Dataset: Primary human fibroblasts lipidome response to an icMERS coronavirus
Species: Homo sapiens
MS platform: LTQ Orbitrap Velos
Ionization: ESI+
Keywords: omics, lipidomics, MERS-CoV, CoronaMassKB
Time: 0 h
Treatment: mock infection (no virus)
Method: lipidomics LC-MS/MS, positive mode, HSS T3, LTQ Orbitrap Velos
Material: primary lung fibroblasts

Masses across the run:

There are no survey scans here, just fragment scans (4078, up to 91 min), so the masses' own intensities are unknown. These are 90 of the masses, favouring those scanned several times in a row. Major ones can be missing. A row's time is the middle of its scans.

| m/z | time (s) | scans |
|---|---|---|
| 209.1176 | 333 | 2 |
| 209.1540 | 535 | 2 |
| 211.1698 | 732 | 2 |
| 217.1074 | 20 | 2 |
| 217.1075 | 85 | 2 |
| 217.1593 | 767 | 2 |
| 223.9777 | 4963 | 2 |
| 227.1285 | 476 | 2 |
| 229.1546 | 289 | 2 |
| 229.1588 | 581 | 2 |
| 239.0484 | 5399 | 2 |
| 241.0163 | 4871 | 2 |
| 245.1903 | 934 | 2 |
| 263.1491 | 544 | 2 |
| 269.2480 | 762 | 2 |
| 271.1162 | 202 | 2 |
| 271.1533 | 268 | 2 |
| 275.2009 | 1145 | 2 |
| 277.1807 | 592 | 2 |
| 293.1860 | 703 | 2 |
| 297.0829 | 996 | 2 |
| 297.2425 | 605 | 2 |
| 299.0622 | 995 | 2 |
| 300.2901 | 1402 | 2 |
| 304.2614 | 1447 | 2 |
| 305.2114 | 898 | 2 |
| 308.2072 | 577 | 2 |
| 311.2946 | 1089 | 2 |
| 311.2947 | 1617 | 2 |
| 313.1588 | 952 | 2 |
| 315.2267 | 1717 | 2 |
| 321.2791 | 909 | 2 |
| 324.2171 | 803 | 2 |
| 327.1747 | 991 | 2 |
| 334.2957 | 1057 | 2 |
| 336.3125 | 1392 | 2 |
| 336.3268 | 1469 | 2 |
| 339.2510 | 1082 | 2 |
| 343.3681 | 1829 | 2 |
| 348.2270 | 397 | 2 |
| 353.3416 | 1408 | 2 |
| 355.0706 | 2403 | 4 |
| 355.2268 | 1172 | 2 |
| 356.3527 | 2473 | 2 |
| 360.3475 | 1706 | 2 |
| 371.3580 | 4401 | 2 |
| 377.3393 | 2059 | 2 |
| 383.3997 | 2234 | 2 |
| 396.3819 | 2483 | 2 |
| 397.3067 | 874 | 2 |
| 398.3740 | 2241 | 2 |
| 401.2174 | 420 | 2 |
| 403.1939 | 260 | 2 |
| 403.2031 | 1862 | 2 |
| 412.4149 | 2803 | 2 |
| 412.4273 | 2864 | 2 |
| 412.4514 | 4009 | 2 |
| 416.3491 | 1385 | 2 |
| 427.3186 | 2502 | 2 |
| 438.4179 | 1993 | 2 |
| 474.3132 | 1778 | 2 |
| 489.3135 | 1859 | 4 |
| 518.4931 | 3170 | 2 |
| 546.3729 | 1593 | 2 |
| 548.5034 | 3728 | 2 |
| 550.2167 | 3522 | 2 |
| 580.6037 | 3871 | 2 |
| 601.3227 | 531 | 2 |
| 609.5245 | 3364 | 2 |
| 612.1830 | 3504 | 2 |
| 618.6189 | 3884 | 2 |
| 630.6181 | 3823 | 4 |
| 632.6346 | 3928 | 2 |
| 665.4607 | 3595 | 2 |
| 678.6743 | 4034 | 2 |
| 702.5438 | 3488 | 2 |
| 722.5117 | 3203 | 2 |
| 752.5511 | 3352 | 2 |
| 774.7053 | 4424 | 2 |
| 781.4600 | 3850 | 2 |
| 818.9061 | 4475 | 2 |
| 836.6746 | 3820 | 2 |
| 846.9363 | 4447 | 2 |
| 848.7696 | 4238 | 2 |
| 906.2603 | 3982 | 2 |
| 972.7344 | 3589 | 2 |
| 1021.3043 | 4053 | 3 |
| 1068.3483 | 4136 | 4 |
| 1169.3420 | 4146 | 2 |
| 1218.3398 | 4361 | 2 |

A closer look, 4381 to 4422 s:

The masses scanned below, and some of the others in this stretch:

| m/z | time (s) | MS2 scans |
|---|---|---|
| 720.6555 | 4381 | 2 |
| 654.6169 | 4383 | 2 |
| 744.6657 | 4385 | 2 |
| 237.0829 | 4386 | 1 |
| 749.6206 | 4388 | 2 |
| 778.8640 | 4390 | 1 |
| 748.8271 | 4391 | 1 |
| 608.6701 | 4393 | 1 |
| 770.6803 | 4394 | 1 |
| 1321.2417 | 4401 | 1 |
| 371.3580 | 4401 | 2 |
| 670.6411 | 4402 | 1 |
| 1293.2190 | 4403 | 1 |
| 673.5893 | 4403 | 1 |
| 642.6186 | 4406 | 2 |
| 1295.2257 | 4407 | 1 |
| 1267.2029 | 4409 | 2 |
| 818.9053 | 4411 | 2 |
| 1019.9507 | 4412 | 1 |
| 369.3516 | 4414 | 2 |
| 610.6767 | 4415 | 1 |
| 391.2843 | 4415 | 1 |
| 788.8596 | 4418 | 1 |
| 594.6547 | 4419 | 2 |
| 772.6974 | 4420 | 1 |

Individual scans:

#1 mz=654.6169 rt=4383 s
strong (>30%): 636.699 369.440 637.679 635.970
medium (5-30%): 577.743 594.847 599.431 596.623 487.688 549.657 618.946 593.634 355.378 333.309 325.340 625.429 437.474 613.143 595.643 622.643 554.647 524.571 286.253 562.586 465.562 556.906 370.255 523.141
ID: Ion formula probably C44H80NO2+. This scan alone may not settle the call.

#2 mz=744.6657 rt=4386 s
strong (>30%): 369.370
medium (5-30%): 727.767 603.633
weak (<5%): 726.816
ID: Ion formula probably C51H86NO2+. This scan alone may not settle the call.

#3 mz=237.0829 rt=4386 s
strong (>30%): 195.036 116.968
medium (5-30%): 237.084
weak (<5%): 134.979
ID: Reads as inorganic or metal-containing ion. Estimated probability 0.93.

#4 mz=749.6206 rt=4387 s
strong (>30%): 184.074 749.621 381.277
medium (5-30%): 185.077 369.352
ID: Ranked ion formulas (unconfirmed): C41H86N2O7P+ 0.13.

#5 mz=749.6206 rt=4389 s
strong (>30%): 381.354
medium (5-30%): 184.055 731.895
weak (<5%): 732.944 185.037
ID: Tentatively the lipid CE 24:5 (C51H82O2, [M+Na]+). This ion alone may not settle the call. Estimated probability 0.70.
Peak formulas, by exact mass: 381.354 = C28H45+

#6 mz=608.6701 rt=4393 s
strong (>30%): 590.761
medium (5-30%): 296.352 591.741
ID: Ion formula probably C41H86NO+. This scan alone may not settle the call.

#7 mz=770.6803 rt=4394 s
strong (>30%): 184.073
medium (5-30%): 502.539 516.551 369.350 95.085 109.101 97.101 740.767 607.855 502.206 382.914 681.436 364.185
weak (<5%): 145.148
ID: Low-mass fragments fit 109.101 C8H13+, 97.101 C7H13+, 95.085 C7H11+.

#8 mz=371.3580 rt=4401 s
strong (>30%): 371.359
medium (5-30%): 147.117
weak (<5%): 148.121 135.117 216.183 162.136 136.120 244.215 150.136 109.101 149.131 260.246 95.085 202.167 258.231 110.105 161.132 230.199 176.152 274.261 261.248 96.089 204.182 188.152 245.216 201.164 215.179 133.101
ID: Low-mass fragments fit 161.132 C12H17+, 147.117 C11H15+, 135.117 C10H15+, 133.101 C10H13+, 109.101 C8H13+, 95.085 C7H11+.

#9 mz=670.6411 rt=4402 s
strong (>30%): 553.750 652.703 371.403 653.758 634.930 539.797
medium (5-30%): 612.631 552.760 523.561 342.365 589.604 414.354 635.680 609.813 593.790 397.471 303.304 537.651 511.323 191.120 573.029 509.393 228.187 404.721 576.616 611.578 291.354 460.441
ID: Reads as inorganic or metal-containing ion. Estimated probability 0.65.

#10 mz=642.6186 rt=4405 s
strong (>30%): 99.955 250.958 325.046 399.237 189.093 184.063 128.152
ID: Ion formula probably C43H80NO2+. This scan alone may not settle the call.

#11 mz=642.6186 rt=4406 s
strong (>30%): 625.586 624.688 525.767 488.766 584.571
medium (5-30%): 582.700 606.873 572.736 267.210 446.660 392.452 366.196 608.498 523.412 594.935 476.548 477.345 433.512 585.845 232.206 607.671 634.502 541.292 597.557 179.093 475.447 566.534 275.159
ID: Ion formula probably C43H80NO2+. This scan alone may not settle the call.

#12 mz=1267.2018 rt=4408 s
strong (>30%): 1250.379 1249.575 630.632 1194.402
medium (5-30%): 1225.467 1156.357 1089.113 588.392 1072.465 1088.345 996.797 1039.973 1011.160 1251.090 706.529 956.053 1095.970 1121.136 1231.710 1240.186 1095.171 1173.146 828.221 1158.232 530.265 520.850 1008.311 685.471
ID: Ion formula probably C86H156NO4+. This ion alone may not settle the call. Some main peaks are unassigned, so the spectrum may be mixed.

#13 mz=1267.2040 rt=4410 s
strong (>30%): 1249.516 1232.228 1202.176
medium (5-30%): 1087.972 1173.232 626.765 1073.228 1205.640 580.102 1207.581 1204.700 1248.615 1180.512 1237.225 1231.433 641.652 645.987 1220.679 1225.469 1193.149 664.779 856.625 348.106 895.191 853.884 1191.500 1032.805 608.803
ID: Ion formula probably C86H156NO4+. This ion alone may not settle the call. Some main peaks are unassigned, so the spectrum may be mixed.

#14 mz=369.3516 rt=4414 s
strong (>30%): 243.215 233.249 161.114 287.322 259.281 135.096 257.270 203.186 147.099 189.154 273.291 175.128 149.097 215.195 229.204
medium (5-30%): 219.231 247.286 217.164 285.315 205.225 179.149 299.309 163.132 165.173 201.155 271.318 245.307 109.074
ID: Composition C27H45+; not identified further. This scan alone may not settle the call. Some main peaks are unassigned, so the spectrum may be mixed.

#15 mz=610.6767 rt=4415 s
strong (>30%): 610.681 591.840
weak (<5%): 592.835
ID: Ion formula probably C41H86NO+. The selected precursor is its M+2 isotope peak.

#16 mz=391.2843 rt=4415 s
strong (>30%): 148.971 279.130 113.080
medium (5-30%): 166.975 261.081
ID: Ion formula probably C24H39O4+. This scan alone may not settle the call. Some main peaks are unassigned, so the spectrum may be mixed.

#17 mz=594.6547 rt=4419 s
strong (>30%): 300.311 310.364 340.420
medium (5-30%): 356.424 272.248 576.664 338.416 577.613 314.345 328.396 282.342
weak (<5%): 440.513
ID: Composition C40H84NO+; not identified further. This scan alone may not settle the call. Some main peaks are unassigned, so the spectrum may be mixed.

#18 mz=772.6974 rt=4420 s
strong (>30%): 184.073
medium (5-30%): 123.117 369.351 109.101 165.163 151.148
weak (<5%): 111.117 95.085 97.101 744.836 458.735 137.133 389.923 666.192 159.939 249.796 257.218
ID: Low-mass fragments fit 151.148 C11H19+, 123.117 C9H15+, 109.101 C8H13+.

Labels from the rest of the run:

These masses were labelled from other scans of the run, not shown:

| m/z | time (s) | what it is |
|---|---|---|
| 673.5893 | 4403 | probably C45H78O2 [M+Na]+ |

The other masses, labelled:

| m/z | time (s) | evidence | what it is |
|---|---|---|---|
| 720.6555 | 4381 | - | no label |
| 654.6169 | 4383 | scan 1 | tentatively C44H80NO2+ |
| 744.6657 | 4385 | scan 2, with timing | probably [M+NH4]+ of the molecule that gives 749.6206 (tentatively CE 24:5) |
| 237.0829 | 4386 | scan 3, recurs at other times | probably an inorganic or metal-containing ion (perhaps background, or a peak's tail) |
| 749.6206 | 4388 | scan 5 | tentatively CE 24:5, C51H82O2 [M+Na]+ |
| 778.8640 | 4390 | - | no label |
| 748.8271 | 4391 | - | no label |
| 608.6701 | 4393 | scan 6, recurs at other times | tentatively C41H86NO+ (perhaps background, or a peak's tail) |
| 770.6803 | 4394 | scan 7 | no label |
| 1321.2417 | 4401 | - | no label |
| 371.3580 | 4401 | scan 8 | no label |
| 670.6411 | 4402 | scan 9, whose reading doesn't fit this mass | no label |
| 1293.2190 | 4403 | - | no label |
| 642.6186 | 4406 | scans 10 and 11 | tentatively C43H80NO2+ |
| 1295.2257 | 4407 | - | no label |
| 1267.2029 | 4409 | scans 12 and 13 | tentatively C86H156NO4+ (the spectrum may be mixed) |
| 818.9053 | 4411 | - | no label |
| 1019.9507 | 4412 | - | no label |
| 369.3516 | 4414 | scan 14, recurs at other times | probably C27H45+ (the spectrum may be mixed) (perhaps background, or a peak's tail) |
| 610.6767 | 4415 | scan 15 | perhaps an isotope peak of C41H86NO+ |
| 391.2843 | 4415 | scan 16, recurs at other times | tentatively C24H39O4+ (the spectrum may be mixed) (perhaps background, or a peak's tail) |
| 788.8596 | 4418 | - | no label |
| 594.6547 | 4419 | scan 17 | probably C40H84NO+ (the spectrum may be mixed) |
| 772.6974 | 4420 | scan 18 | no label |

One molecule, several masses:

- At 4388 s, 2 masses probably come from one molecule, tentatively CE 24:5 (C51H82O2): 749.6206 [M+Na]+ and 744.6657 [M+NH4]+.